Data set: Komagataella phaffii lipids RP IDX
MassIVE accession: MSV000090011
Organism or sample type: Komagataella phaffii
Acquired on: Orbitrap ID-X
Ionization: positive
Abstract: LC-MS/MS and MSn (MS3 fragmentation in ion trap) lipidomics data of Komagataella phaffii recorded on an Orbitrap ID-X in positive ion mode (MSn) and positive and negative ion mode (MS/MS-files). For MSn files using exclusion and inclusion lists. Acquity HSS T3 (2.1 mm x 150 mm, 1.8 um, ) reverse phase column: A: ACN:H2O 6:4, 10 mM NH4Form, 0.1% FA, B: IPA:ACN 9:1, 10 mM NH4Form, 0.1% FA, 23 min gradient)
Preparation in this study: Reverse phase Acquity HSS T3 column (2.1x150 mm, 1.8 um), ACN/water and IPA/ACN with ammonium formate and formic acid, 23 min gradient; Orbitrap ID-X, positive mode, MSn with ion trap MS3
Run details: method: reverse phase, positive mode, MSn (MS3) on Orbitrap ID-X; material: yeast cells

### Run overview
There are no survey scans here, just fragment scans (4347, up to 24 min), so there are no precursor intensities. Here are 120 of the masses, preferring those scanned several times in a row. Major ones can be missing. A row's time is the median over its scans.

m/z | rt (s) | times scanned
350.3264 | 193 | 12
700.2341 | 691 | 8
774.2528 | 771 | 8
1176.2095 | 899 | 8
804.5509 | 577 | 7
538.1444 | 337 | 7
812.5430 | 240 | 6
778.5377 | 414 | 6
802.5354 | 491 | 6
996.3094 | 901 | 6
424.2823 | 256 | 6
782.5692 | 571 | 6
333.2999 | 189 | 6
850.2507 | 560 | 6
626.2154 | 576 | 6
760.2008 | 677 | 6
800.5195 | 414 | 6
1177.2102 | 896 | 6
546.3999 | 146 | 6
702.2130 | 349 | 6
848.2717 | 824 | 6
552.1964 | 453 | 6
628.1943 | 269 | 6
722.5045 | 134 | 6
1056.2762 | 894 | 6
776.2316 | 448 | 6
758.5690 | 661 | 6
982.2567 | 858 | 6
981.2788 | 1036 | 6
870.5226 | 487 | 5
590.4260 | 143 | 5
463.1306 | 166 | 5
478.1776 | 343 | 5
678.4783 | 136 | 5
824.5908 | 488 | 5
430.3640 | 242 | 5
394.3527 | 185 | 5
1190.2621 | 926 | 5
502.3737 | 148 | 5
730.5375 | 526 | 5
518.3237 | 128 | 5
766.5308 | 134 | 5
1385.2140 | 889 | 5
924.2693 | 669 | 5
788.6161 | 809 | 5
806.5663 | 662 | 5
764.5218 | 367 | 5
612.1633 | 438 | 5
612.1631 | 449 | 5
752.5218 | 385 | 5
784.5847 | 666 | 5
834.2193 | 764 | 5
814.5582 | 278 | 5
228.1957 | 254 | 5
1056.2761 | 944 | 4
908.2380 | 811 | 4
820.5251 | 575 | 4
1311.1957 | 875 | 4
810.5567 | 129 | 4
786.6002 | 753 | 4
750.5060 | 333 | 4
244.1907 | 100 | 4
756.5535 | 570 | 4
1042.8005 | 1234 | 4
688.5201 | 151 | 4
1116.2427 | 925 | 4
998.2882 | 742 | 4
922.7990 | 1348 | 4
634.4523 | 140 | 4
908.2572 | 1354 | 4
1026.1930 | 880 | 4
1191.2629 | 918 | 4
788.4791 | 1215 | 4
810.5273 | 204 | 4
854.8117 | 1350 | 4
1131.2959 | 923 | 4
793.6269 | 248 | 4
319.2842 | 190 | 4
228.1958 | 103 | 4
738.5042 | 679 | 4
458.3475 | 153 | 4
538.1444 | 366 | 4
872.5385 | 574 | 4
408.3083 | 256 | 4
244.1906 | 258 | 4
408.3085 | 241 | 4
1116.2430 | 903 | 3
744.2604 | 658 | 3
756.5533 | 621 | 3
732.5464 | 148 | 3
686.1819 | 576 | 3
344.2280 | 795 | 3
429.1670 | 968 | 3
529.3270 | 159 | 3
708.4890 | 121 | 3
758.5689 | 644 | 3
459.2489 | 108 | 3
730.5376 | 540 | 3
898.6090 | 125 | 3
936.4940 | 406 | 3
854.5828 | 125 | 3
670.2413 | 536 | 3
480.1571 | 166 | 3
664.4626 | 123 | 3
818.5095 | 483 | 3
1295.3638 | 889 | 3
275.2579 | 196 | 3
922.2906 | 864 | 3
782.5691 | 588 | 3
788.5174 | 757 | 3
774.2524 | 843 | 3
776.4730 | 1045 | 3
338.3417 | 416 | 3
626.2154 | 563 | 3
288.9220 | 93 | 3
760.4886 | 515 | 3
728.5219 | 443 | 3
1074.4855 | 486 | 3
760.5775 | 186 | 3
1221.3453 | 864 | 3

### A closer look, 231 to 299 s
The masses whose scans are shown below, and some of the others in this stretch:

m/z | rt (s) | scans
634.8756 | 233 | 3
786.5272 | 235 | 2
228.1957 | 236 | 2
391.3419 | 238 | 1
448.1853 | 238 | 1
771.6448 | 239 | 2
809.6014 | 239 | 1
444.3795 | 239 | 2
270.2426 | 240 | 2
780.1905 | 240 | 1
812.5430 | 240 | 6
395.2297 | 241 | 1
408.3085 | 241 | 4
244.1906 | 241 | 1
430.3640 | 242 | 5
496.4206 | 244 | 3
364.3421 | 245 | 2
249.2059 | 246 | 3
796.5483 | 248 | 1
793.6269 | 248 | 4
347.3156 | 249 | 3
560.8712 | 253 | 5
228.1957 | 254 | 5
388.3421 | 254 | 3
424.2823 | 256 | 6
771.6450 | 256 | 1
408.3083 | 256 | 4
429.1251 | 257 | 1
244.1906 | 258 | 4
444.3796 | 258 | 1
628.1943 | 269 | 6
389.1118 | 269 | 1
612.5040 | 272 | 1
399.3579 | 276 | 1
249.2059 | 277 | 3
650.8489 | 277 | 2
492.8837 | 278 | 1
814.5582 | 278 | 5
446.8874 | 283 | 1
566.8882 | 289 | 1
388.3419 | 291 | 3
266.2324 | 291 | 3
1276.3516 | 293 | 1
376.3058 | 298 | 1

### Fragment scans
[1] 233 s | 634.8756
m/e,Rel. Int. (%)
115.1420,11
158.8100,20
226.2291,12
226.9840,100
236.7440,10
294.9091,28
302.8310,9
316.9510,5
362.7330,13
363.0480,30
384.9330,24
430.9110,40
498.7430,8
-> Likely salt cluster ion.

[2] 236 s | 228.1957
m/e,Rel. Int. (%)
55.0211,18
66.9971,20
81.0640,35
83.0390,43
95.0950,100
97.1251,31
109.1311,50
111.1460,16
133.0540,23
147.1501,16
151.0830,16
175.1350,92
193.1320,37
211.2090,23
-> Tentative composition C13H26NO2+. Some main peaks are unassigned, so the spectrum may be mixed.

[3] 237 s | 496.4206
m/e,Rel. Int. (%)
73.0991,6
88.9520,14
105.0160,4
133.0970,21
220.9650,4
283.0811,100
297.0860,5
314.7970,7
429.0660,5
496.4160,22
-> Ion formula C26H58NO7+; adduct and structure open. This scan alone may not settle the call. Some main peaks are unassigned, so the spectrum may be mixed.

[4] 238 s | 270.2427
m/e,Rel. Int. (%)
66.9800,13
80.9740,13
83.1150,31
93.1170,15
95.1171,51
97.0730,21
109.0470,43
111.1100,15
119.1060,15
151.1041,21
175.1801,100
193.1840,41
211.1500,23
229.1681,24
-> Tentative composition C16H32NO2+. Some main peaks are unassigned, so the spectrum may be mixed.

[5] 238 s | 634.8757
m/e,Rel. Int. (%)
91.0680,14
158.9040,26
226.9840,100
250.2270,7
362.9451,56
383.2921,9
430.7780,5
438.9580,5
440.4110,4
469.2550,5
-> Likely salt cluster ion.

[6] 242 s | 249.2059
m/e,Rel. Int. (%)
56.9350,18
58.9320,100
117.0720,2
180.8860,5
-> Ion formula C13H29O4+; adduct and structure open. This scan alone may not settle the call. Some main peaks are unassigned, so the spectrum may be mixed.

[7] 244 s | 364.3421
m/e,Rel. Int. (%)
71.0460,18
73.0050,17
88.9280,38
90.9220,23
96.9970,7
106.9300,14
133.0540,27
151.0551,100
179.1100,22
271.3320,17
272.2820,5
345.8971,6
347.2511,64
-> Ion formula C20H46NO4+; adduct and structure open. This scan alone may not settle the call. Some main peaks are unassigned, so the spectrum may be mixed.

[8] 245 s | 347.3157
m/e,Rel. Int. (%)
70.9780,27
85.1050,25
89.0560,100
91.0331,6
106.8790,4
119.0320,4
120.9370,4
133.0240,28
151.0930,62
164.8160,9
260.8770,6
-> Ion formula C20H43O4+; adduct and structure open. This scan alone may not settle the call. Some main peaks are unassigned, so the spectrum may be mixed.

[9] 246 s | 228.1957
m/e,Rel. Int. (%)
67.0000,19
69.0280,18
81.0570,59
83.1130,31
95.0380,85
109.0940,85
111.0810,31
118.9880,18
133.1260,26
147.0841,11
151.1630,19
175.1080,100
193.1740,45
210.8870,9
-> Tentative composition C13H26NO2+. Some main peaks are unassigned, so the spectrum may be mixed.

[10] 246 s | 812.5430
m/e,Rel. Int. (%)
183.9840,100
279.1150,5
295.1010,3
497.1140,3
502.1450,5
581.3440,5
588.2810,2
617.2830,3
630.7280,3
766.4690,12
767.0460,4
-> Tentative composition C44H79NO10P+.

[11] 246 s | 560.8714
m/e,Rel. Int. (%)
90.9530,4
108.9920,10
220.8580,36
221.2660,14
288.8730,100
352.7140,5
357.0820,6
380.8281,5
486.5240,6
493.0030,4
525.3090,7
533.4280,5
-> Likely inorganic or metal-containing ion.

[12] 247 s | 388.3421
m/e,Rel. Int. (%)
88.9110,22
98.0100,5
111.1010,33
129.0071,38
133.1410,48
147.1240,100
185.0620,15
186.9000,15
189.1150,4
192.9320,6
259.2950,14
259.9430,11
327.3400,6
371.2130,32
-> Ion formula C22H46NO4+; adduct and structure open. This ion alone may not settle the call. Some main peaks are unassigned, so the spectrum may be mixed.

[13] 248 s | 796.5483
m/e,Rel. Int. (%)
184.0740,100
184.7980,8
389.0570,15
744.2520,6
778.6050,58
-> Tentative composition C44H79NO9P+.

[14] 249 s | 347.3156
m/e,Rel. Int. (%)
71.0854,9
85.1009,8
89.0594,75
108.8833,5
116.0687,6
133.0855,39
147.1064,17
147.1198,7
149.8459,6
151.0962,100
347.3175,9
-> [M+H]+ of C20H42O4; probably 2-[2-(2-tetradecoxyethoxy)ethoxy]ethanol, CCCCCCCCCCCCCCOCCOCCOCCO or a near isomer. Class: Organooxygen compounds.
Assigned peaks: 71.0854: C5H11+; 85.1009: C6H13+; 151.0962: C6H15O4+; 347.3175: C20H43O4+ precursor

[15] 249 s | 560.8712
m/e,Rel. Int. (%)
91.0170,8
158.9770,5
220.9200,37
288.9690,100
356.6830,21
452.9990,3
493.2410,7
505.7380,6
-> Likely inorganic or metal-containing ion.

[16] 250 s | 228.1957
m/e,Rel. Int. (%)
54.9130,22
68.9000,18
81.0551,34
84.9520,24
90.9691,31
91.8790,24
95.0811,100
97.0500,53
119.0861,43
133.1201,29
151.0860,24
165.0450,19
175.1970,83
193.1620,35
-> Tentative composition C13H26NO2+. Some main peaks are unassigned, so the spectrum may be mixed.

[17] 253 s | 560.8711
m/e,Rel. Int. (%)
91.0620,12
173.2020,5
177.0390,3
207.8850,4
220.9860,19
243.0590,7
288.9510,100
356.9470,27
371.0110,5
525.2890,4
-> Likely inorganic or metal-containing ion.

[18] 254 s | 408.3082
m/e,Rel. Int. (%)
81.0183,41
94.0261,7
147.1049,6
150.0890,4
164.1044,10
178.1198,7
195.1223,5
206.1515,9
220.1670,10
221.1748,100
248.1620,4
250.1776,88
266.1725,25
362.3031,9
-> Formula candidates: C22H43NNaO4+ 0.08. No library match.

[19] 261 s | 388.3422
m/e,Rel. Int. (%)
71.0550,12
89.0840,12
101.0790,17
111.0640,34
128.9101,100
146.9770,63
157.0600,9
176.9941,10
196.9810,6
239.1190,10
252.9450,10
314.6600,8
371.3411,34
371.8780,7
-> Tentative composition C22H46NO4+. This ion alone may not settle the call. Some main peaks are unassigned, so the spectrum may be mixed.

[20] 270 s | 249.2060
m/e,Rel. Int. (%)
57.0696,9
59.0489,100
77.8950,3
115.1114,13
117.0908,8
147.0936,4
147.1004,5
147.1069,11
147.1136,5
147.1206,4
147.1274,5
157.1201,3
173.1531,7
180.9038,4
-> Tentative composition C13H29O4+. The call may need more than this one scan.
Assigned peaks: 57.0696: C4H9+; 59.0489: C3H7O+; 115.1114: C7H15O+; 117.0908: C6H13O2+; 147.1004: C7H15O3+; 173.1531: C10H21O2+ (C3H8O2 lost)

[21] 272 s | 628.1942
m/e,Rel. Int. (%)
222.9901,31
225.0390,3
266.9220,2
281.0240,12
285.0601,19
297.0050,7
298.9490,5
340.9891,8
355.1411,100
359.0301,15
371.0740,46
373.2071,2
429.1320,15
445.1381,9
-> Likely siloxane background ion. This scan alone may not settle the call.

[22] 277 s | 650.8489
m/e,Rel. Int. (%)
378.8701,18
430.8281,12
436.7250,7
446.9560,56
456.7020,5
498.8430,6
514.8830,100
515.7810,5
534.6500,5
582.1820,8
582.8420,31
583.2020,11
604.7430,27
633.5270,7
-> Likely inorganic or metal-containing ion.

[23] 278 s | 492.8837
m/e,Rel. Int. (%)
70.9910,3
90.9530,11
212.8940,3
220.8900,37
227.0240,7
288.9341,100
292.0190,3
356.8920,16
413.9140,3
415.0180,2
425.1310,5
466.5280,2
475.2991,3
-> Likely inorganic or metal-containing ion.

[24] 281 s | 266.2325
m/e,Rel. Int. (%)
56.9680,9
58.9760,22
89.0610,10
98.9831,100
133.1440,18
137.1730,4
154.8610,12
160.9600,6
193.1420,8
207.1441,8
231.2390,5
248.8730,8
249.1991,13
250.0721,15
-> Ion formula C13H32NO4+; adduct and structure open. This ion alone may not settle the call. Some main peaks are unassigned, so the spectrum may be mixed.

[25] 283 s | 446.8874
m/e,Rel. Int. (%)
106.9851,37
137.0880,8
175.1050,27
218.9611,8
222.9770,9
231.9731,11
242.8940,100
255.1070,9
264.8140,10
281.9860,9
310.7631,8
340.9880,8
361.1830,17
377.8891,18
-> Likely inorganic or metal-containing ion.

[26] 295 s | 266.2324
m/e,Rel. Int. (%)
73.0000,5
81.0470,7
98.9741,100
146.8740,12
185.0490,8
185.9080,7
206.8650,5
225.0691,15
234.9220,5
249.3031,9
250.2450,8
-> Tentative composition C13H32NO4+. This ion alone may not settle the call. Some main peaks are unassigned, so the spectrum may be mixed.

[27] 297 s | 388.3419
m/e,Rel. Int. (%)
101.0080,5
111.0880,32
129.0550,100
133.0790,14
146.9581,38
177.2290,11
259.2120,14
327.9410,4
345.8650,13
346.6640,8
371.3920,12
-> Tentative composition C22H46NO4+.

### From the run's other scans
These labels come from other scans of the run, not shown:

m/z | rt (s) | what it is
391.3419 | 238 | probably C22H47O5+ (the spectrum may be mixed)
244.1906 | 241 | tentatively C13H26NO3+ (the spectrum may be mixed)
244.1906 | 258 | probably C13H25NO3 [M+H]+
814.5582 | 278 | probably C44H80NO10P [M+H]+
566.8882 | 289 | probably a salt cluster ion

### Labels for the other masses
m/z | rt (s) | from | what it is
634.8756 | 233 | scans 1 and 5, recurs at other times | probably a salt cluster ion (perhaps background, or a peak's tail)
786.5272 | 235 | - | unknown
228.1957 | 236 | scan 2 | tentatively C13H26NO2+ (the spectrum may be mixed)
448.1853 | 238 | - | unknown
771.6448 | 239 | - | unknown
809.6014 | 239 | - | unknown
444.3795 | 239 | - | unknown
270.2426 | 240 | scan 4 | tentatively C16H32NO2+ (the spectrum may be mixed)
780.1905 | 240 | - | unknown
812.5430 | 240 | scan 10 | tentatively C44H79NO10P+
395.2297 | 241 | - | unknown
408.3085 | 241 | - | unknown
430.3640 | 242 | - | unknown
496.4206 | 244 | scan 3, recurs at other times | probably C26H58NO7+ (the spectrum may be mixed) (perhaps background, or a peak's tail)
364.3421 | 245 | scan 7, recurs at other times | probably C20H46NO4+ (the spectrum may be mixed) (perhaps background, or a peak's tail)
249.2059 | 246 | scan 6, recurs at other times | probably C13H29O4+ (the spectrum may be mixed) (perhaps background, or a peak's tail)
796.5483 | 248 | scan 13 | tentatively C44H79NO9P+
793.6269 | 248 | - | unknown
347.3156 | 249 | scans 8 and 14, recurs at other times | likely 2-[2-(2-tetradecoxyethoxy)ethoxy]ethanol or an isomer, C20H42O4 [M+H]+, usually a lab contaminant (perhaps background, or a peak's tail)
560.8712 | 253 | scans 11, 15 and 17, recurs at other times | probably an inorganic or metal-containing ion (perhaps background, or a peak's tail)
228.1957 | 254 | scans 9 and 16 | tentatively C13H26NO2+ (the spectrum may be mixed)
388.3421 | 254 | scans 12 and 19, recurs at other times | probably C22H46NO4+ (the spectrum may be mixed) (perhaps background, or a peak's tail)
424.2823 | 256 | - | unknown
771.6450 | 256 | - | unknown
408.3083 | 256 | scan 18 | unknown
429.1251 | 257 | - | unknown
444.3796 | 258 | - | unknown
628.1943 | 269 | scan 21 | probably a siloxane background ion
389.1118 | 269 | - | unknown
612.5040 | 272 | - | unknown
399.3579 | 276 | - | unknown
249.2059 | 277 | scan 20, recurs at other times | tentatively C13H29O4+ (perhaps background, or a peak's tail)
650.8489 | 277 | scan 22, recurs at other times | probably an inorganic or metal-containing ion (perhaps background, or a peak's tail)
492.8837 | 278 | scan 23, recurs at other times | probably an inorganic or metal-containing ion (perhaps background, or a peak's tail)
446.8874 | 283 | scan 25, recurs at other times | probably an inorganic or metal-containing ion (perhaps background, or a peak's tail)
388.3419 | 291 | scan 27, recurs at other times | tentatively C22H46NO4+ (perhaps background, or a peak's tail)
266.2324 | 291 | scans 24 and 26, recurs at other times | probably C13H32NO4+ (the spectrum may be mixed) (perhaps background, or a peak's tail)
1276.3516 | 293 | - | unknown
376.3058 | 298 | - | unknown